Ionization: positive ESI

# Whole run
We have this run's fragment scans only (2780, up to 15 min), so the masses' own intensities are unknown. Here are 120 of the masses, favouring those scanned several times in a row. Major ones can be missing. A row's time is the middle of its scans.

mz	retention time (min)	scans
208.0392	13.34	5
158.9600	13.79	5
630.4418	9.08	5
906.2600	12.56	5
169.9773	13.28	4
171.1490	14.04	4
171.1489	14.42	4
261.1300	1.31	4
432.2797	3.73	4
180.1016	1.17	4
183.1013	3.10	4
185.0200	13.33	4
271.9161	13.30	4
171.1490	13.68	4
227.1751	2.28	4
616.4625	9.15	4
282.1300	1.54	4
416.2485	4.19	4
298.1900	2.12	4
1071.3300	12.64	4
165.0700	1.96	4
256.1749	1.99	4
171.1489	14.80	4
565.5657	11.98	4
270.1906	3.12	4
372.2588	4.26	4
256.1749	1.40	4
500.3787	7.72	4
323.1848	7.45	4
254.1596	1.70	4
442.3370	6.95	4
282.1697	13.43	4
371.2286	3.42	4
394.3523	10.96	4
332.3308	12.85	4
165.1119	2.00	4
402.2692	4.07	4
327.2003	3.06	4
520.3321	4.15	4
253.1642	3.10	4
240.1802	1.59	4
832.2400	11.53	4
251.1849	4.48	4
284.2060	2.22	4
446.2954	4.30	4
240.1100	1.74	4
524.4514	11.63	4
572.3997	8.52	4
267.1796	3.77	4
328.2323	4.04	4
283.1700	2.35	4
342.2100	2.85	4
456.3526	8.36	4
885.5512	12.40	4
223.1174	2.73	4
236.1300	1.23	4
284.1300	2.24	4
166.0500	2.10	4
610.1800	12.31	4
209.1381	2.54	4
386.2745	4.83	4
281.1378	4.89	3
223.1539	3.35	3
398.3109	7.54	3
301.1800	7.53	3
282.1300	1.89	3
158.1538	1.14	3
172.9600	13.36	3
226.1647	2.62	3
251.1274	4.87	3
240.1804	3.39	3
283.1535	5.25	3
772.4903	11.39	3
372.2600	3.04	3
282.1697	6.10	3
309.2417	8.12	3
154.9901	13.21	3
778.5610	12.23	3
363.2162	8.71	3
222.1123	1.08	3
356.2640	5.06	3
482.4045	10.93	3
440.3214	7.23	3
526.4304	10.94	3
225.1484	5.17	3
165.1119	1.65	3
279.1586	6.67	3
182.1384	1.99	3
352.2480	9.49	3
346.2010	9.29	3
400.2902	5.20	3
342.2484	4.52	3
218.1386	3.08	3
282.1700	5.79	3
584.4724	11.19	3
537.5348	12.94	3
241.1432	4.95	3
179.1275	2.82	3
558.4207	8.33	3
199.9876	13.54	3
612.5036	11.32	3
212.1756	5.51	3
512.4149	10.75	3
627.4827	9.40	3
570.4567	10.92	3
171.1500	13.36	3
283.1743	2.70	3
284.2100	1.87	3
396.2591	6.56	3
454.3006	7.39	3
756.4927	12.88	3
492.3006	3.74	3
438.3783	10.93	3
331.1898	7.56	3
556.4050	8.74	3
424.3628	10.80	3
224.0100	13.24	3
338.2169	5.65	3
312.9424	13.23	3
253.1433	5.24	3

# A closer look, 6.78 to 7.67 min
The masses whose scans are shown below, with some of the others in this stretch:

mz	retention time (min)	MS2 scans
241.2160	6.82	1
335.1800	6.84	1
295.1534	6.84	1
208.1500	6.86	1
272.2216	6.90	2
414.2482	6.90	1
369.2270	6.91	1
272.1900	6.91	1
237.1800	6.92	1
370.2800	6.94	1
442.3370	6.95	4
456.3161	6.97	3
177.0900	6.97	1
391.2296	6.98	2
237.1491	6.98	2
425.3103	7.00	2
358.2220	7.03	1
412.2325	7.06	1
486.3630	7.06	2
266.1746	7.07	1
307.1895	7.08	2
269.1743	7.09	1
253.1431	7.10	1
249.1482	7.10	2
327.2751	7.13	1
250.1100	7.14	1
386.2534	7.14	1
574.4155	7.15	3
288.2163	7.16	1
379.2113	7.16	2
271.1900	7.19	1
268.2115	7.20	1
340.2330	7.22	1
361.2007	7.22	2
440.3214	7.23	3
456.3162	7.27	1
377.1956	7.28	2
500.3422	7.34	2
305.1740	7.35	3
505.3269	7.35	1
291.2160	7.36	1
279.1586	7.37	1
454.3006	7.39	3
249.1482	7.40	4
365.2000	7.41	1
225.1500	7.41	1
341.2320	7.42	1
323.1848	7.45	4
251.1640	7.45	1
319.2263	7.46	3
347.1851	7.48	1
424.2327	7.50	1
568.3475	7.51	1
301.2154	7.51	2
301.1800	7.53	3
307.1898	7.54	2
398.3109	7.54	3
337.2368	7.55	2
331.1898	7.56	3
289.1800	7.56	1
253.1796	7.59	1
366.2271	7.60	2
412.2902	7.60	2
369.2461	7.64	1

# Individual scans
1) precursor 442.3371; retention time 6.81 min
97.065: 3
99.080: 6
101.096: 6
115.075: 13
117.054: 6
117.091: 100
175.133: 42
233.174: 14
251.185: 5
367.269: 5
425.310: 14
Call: [M+NH4]+ of C21H44O8, probably PPG (7), CC(O)COC(C)COC(C)COC(C)COC(C)COC(C)COC(C)CO. Estimated probability 0.74. Likely class: Organooxygen compounds.
Chance of each structure for C21H44O8 [M+NH4]+: PPG (7), CC(O)COC(C)COC(C)COC(C)COC(C)COC(C)COC(C)CO, p=0.74; CC(O)COCC(C)OCC(C)OCC(C)OCC(C)OCC(C)OCC(C)O, p=0.04; something else, p=0.22
Annotated peaks: 425.310: C21H45O8+ (loss of NH3); 367.269: C18H39O7+ (loss of C3H9NO); 251.185: C12H27O5+; 233.174: C12H25O4+; 175.133: C9H19O3+; 117.091: C6H13O2+; 117.054: C5H9O3+; 115.075: C6H11O2+; 101.096: C6H13O+; 99.080: C6H11O+

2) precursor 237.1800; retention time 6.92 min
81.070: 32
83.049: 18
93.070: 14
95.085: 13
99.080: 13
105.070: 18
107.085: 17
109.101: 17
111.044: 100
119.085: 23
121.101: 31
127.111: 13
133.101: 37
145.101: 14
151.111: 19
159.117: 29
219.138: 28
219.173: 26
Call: Unknown.

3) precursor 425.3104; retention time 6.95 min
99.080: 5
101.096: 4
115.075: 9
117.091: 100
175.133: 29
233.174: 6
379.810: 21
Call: Comes out with scan 1, and the two masses fit one molecule, C21H44O8, as [M+NH4]+ there and [M+H]+ here. Tentatively PPG (7), CC(O)COC(C)COC(C)COC(C)COC(C)COC(C)COC(C)CO (C21H44O8, [M+H]+). Estimated probability 0.66. Likely class: Organooxygen compounds.
Chance of each structure for C21H44O8 [M+H]+: PPG (7), CC(O)COC(C)COC(C)COC(C)COC(C)COC(C)COC(C)CO, p=0.66; CC(O)COCC(C)OCC(C)OCC(C)OCC(C)OCC(C)OCC(C)O, p=0.07; OCCCOCCCOCCCOCCCOCCCOCCCOCCCO, p=0.06; something else, p=0.21
Annotated peaks: 233.174: C12H25O4+; 175.133: C9H19O3+; 117.091: C6H13O2+; 115.075: C6H11O2+; 99.080: C6H11O+

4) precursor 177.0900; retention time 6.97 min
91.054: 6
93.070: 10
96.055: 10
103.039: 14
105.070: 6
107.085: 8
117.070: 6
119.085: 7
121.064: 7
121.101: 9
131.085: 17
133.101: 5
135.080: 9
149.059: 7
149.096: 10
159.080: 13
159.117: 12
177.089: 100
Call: Losses from the precursor: H2O to 159.080, CO to 149.096, C2H2O to 135.080, CH2O2 to 131.085. By mass alone: 149.096 C10H13O+, 135.080 C9H11O+, 131.085 C10H11+, 121.064 C8H9O+, 119.085 C9H11+, 117.070 C9H9+, 107.085 C8H11+, 105.070 C8H9+, 96.055 C4H6N3+, 93.070 C7H9+, 91.054 C7H7+.

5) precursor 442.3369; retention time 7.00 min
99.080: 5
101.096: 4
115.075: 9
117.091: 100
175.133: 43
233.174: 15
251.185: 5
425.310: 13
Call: [M+NH4]+ of C21H44O8, probably PPG (7), CC(O)COC(C)COC(C)COC(C)COC(C)COC(C)COC(C)CO. Estimated probability 0.76. Likely class: Organooxygen compounds.
Chance of each structure for C21H44O8 [M+NH4]+: PPG (7), CC(O)COC(C)COC(C)COC(C)COC(C)COC(C)COC(C)CO, p=0.76; CC(O)COCC(C)OCC(C)OCC(C)OCC(C)OCC(C)OCC(C)O, p=0.04; something else, p=0.20
Annotated peaks: 425.310: C21H45O8+ (loss of NH3); 251.185: C12H27O5+; 233.174: C12H25O4+; 175.133: C9H19O3+; 117.091: C6H13O2+; 115.075: C6H11O2+; 99.080: C6H11O+

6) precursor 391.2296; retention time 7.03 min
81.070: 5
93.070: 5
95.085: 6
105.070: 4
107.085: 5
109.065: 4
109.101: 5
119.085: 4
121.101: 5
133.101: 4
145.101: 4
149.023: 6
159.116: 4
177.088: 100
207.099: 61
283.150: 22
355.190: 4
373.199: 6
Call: [M+H]+ of C15H30N6O6, probably Hexa(methoxymethyl)melamine, COCN(COC)c1nc(N(COC)COC)nc(N(COC)COC)n1. Estimated probability 0.88. Likely class: Organonitrogen compounds.
Chance of each structure for C15H30N6O6 [M+H]+: Hexa(methoxymethyl)melamine, COCN(COC)c1nc(N(COC)COC)nc(N(COC)COC)n1, p=0.88; something else, p=0.12
Annotated peaks: 207.099: C8H11N6O+; 177.088: C7H9N6+; 149.023: C8H5O3+; 119.085: C9H11+; 109.101: C8H13+; 109.065: C7H9O+; 107.085: C8H11+; 95.085: C7H11+; 93.070: C7H9+; 81.070: C6H9+

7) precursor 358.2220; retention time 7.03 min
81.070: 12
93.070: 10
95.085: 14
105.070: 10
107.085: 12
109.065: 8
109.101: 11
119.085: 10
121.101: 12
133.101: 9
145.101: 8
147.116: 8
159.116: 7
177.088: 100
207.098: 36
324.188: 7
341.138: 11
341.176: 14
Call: By mass alone: 119.085 C9H11+, 109.101 C8H13+, 109.065 C7H9O+, 107.085 C8H11+, 105.070 C8H9+, 95.085 C7H11+, 93.070 C7H9+, 81.070 C6H9+.

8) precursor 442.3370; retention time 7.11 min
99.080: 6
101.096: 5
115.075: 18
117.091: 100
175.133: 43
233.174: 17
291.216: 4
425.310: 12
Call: [M+NH4]+ of C21H44O8, probably PPG (7), CC(O)COC(C)COC(C)COC(C)COC(C)COC(C)COC(C)CO. Estimated probability 0.76. Likely class: Organooxygen compounds.
Chance of each structure for C21H44O8 [M+NH4]+: PPG (7), CC(O)COC(C)COC(C)COC(C)COC(C)COC(C)COC(C)CO, p=0.76; CC(O)COCC(C)OCC(C)OCC(C)OCC(C)OCC(C)OCC(C)O, p=0.04; something else, p=0.20
Annotated peaks: 425.310: C21H45O8+ (loss of NH3); 233.174: C12H25O4+; 175.133: C9H19O3+; 117.091: C6H13O2+; 115.075: C6H11O2+; 101.096: C6H13O+; 99.080: C6H11O+

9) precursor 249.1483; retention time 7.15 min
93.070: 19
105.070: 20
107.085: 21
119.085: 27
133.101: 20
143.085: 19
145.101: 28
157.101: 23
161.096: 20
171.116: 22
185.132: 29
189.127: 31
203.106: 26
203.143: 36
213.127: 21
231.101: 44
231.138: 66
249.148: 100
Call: Ion C15H21O3+, likely [M+H]+ of C15H20O3; structure open. Estimated probability 0.82. Likely class: Prenol lipids.
Annotated peaks: 249.148: C15H21O3+ (precursor); 231.138: C15H19O2+ (loss of H2O); 213.127: C15H17O+ (loss of 2 H2O); 203.143: C14H19O+ (loss of CH2O2); 203.106: C13H15O2+ (loss of C2H6O); 189.127: C13H17O+ (loss of C2H4O2); 185.132: C14H17+ (loss of CH2O2 + H2O); 171.116: C13H15+ (loss of C2H6O3); 161.096: C11H13O+ (loss of C4H8O2); 157.101: C12H13+ (loss of C3H8O3); 143.085: C11H11+; 119.085: C9H11+; 107.085: C8H11+; 105.070: C8H9+; 93.070: C7H9+

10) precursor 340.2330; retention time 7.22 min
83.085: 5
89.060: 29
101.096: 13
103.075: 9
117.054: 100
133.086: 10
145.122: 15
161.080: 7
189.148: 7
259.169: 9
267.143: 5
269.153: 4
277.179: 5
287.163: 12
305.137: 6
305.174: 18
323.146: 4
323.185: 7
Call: Tentatively CCCCOCCOCCOCCOCCOCC(=O)OC (C15H30O7, [M+NH4]+). Estimated probability 0.69.
Chance of each structure for C15H30O7 [M+NH4]+: CCCCOCCOCCOCCOCCOCC(=O)OC, p=0.69; something else, p=0.31
Annotated peaks: 267.143: C11H23O7+ (loss of C4H11N); 189.148: C10H21O3+; 161.080: C7H13O4+; 145.122: C8H17O2+; 117.054: C5H9O3+; 103.075: C5H11O2+; 101.096: C6H13O+; 89.060: C4H9O2+; 83.085: C6H11+

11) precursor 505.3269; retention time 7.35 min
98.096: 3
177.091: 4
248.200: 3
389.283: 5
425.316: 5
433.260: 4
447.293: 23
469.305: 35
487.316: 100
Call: Ion C28H45N2O6+, likely [M+H]+ of C28H44N2O6; structure open. Estimated probability 0.89.
Annotated peaks: 487.316: C28H43N2O5+ (loss of H2O); 469.305: C28H41N2O4+ (loss of 2 H2O); 425.316: C27H41N2O2+ (loss of CH4O4); 177.091: C11H13O2+

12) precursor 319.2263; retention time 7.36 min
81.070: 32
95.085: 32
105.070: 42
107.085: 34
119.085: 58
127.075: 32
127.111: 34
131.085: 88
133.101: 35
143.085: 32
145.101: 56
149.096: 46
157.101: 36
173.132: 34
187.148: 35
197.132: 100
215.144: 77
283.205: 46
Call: Ion formula C20H31O3+; adduct and structure open. Estimated probability 1.00.
Annotated peaks: 283.205: C20H27O+ (loss of 2 H2O); 215.144: C15H19O+; 187.148: C14H19+; 173.132: C13H17+; 157.101: C12H13+; 149.096: C10H13O+; 143.085: C11H11+; 131.085: C10H11+; 127.111: C8H15O+; 127.075: C7H11O2+; 119.085: C9H11+; 107.085: C8H11+; 105.070: C8H9+; 95.085: C7H11+; 81.070: C6H9+

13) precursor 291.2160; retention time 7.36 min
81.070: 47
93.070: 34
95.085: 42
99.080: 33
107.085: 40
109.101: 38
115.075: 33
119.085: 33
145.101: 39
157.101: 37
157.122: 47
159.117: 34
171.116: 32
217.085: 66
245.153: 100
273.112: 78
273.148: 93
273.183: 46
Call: By mass alone: 157.122 C9H17O2+, 115.075 C6H11O2+, 99.080 C6H11O+, 81.070 C6H9+.

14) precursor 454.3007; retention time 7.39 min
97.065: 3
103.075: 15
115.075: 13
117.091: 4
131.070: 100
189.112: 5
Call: Best ion formula, uncertain: C21H44NO9+. Estimated probability 0.66.
Annotated peaks: 189.112: C9H17O4+; 131.070: C6H11O3+; 115.075: C6H11O2+; 103.075: C5H11O2+

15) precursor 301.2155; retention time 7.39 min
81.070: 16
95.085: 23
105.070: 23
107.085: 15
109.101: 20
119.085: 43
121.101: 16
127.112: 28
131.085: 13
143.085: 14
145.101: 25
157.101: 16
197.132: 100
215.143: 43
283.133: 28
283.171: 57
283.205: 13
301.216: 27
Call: Best ion formula, uncertain: C20H29O2+. Estimated probability 0.82.
Annotated peaks: 301.216: C20H29O2+ (precursor); 283.205: C20H27O+ (loss of H2O); 215.143: C15H19O+ (loss of C5H10O); 197.132: C15H17+; 157.101: C12H13+; 143.085: C11H11+; 131.085: C10H11+; 127.112: C8H15O+; 119.085: C9H11+; 109.101: C8H13+; 107.085: C8H11+; 105.070: C8H9+; 95.085: C7H11+; 81.070: C6H9+

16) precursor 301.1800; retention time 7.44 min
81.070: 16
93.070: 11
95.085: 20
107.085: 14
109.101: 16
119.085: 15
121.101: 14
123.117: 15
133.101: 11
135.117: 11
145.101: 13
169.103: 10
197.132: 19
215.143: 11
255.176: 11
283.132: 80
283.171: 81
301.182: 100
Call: By mass alone: 135.117 C10H15+, 123.117 C9H15+, 119.085 C9H11+, 109.101 C8H13+, 107.085 C8H11+, 95.085 C7H11+, 93.070 C7H9+, 81.070 C6H9+.

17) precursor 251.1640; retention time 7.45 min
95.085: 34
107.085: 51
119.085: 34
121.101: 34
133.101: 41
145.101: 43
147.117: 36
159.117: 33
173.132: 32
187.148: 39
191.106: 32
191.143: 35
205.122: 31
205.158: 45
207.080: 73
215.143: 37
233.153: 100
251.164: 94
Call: Ion C15H23O3+, likely [M+H]+ of C15H22O3; structure open. Estimated probability 0.84.
Annotated peaks: 251.164: C15H23O3+ (precursor); 233.153: C15H21O2+ (loss of H2O); 215.143: C15H19O+ (loss of 2 H2O); 205.158: C14H21O+ (loss of CH2O2); 205.122: C13H17O2+ (loss of C2H6O); 191.143: C13H19O+ (loss of C2H4O2); 191.106: C12H15O2+ (loss of C3H8O); 187.148: C14H19+ (loss of CH2O2 + H2O); 173.132: C13H17+ (loss of C2H6O3); 119.085: C9H11+; 107.085: C8H11+; 95.085: C7H11+

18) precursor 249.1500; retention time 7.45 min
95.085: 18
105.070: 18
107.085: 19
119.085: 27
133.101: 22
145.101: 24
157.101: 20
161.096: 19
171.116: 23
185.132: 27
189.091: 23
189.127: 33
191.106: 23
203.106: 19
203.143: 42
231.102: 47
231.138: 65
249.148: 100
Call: By mass alone: 171.116 C13H15+, 157.101 C12H13+, 119.085 C9H11+, 107.085 C8H11+, 105.070 C8H9+, 95.085 C7H11+.

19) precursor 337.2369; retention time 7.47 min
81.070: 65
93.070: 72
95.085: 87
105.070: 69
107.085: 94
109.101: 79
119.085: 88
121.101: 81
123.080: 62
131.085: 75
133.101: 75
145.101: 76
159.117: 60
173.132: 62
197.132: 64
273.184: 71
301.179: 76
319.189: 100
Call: Ion C20H33O4+, likely [M+H]+ of C20H32O4; structure open. Estimated probability 0.96.
Annotated peaks: 273.184: C18H25O2+; 173.132: C13H17+; 131.085: C10H11+; 123.080: C8H11O+; 119.085: C9H11+; 109.101: C8H13+; 107.085: C8H11+; 105.070: C8H9+; 95.085: C7H11+; 93.070: C7H9+; 81.070: C6H9+

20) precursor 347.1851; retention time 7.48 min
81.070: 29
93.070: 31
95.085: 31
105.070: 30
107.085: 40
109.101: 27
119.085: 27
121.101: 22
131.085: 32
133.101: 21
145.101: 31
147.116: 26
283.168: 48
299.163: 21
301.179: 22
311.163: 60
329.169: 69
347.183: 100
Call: Ion formula C20H27O5+; adduct and structure open. Estimated probability 0.99.
Annotated peaks: 347.183: C20H27O5+ (precursor); 311.163: C20H23O3+ (loss of 2 H2O); 301.179: C19H25O3+ (loss of CH2O2); 299.163: C19H23O3+ (loss of CH4O2); 283.168: C19H23O2+ (loss of CH2O2 + H2O); 131.085: C10H11+; 119.085: C9H11+; 109.101: C8H13+; 107.085: C8H11+; 105.070: C8H9+; 95.085: C7H11+; 93.070: C7H9+; 81.070: C6H9+

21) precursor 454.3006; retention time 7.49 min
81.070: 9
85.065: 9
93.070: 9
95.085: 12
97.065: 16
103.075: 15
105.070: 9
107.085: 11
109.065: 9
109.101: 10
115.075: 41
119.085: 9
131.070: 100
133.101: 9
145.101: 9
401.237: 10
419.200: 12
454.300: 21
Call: Candidate ion formulas, none certain: C21H44NO9+, score 0.63. The first would be C21H40O9 as [M+NH4]+. Under C21H44NO9+: peaks explained: 131.070 C6H11O3+, 119.085 C9H11+, 115.075 C6H11O2+, 109.101 C8H13+, 109.065 C7H9O+, 107.085 C8H11+, 105.070 C8H9+, 103.075 C5H11O2+, 97.065 C6H9O+, 95.085 C7H11+, 93.070 C7H9+, 85.065 C5H9O+, 81.070 C6H9+.

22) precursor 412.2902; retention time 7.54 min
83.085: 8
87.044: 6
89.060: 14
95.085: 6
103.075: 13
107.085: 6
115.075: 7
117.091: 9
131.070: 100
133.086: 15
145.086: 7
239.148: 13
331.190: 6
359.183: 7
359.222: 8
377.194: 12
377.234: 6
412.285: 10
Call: Best ion formula, uncertain: C19H42NO8+. This scan alone may not settle the call. Estimated probability 0.73.
Annotated peaks: 412.285: C19H42NO8+ (precursor); 239.148: C10H23O6+; 131.070: C6H11O3+; 117.091: C6H13O2+; 115.075: C6H11O2+; 107.085: C8H11+; 103.075: C5H11O2+; 95.085: C7H11+; 89.060: C4H9O2+; 87.044: C4H7O2+; 83.085: C6H11+

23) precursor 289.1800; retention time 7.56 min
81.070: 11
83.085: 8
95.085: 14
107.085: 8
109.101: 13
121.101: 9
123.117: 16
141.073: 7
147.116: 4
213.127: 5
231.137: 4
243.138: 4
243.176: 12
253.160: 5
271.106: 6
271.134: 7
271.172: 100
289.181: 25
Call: Ion formula C18H25O3+; adduct and structure open.

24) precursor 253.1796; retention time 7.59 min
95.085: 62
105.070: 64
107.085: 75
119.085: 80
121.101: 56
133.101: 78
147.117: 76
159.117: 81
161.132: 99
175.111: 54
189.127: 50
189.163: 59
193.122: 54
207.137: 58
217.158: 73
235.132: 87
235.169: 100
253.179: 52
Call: Ion C15H25O3+, likely [M+H]+ of C15H24O3; structure open. Estimated probability 0.82.
Annotated peaks: 253.179: C15H25O3+ (precursor); 235.169: C15H23O2+ (loss of H2O); 217.158: C15H21O+ (loss of 2 H2O); 207.137: C13H19O2+ (loss of C2H6O); 193.122: C12H17O2+ (loss of C3H8O); 189.163: C14H21+ (loss of CH2O2 + H2O); 189.127: C13H17O+; 175.111: C12H15O+; 161.132: C12H17+ (loss of C3H8O3); 119.085: C9H11+; 107.085: C8H11+; 105.070: C8H9+; 95.085: C7H11+

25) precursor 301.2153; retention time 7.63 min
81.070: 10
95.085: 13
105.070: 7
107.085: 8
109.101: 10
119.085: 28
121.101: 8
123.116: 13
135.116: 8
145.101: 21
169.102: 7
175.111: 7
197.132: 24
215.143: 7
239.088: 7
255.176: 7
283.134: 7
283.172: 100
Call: Elutes with scan 19, and together they fit one molecule, C20H32O4, as [M+H]+ there and [M+H-2H2O]+ here. So this ion is probably C20H29O2+.
Annotated peaks: 215.143: C15H19O+ (loss of C5H10O); 197.132: C15H17+; 175.111: C12H15O+; 135.116: C10H15+; 123.116: C9H15+; 119.085: C9H11+; 109.101: C8H13+; 107.085: C8H11+; 105.070: C8H9+; 95.085: C7H11+; 81.070: C6H9+

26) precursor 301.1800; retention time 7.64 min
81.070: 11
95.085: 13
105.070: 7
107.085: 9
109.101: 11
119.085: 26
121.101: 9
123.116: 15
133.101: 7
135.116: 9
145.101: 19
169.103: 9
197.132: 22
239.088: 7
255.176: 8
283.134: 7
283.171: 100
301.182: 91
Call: By mass alone: 135.116 C10H15+, 123.116 C9H15+, 119.085 C9H11+, 109.101 C8H13+, 107.085 C8H11+, 105.070 C8H9+, 95.085 C7H11+, 81.070 C6H9+.

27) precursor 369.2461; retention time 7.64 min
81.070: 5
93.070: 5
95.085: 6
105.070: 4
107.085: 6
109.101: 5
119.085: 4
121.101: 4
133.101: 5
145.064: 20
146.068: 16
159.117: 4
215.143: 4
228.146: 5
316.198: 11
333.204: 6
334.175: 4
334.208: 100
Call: Ion formula C20H34NO5+; adduct and structure open. The selected precursor is its M+1 isotope peak.

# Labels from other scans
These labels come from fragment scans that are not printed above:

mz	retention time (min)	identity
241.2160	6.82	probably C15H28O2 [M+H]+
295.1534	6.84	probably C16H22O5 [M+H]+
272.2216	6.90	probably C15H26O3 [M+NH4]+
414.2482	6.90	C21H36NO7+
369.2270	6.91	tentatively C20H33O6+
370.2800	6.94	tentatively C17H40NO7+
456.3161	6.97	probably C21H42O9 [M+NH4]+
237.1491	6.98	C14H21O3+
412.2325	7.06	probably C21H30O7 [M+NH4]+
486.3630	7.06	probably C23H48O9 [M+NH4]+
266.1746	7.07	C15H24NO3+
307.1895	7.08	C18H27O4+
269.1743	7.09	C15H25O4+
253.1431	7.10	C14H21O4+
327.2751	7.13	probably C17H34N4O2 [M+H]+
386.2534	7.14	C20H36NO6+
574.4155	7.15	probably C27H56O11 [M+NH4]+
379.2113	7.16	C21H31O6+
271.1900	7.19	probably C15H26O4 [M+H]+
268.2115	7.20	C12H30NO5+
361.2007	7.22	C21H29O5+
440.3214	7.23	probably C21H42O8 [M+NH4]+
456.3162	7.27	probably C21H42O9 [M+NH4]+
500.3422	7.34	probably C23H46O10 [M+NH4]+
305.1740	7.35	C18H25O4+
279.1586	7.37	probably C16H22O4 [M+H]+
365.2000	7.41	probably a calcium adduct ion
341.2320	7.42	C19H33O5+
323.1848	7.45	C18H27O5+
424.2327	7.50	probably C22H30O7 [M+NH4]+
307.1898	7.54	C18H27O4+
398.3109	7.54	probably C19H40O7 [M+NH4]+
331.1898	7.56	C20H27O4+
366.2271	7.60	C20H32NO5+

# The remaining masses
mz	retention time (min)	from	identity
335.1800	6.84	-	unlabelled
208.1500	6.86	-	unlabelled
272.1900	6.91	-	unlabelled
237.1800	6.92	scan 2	unlabelled
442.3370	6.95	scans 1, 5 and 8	likely PPG (7), C21H44O8 [M+NH4]+, usually a lab contaminant
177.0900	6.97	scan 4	unlabelled
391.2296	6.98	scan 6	likely Hexa(methoxymethyl)melamine, C15H30N6O6 [M+H]+, usually a lab contaminant
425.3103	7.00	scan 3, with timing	probably [M+H]+ of the molecule that gives 442.3370 (likely PPG (7)), usually a lab contaminant
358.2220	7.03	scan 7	unlabelled
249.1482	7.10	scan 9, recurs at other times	probably C15H20O3 [M+H]+ (perhaps background, or a peak's tail)
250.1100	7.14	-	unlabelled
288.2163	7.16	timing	probably [M+NH4]+ of the molecule that gives 271.1900 (C15H26O4)
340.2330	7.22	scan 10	tentatively CCCCOCCOCCOCCOCCOCC(=O)OC, C15H30O7 [M+NH4]+, usually a lab contaminant
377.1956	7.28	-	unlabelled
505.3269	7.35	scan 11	probably C28H44N2O6 [M+H]+
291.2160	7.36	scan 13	unlabelled
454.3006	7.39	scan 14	tentatively C21H44NO9+
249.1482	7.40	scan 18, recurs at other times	unlabelled (perhaps background, or a peak's tail)
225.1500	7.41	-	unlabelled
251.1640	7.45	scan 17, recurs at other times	probably C15H22O3 [M+H]+ (perhaps background, or a peak's tail)
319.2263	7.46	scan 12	C20H31O3+
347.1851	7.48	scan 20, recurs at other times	C20H27O5+ (perhaps background, or a peak's tail)
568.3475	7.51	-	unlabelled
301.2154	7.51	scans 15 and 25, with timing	probably [M+H-2H2O]+ of the molecule that gives 337.2368 (C20H32O4)
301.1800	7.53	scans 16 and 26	unlabelled
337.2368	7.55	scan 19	probably C20H32O4 [M+H]+
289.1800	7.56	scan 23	probably C18H25O3+
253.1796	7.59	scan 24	probably C15H24O3 [M+H]+
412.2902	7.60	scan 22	tentatively C19H42NO8+
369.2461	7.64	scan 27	perhaps an isotope peak of C20H34NO5+

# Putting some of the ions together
- At 6.95 min, 2 masses probably come from one molecule, likely PPG (7) (C21H44O8), usually a lab contaminant: 442.3370 [M+NH4]+ and 425.3103 [M+H]+.
- At 7.19 min, 2 masses probably come from one molecule, C15H26O4: 271.1900 [M+H]+ and 288.2163 [M+NH4]+.
- At 7.55 min, 2 masses probably come from one molecule, C20H32O4: 337.2368 [M+H]+ and 301.2154 [M+H-2H2O]+.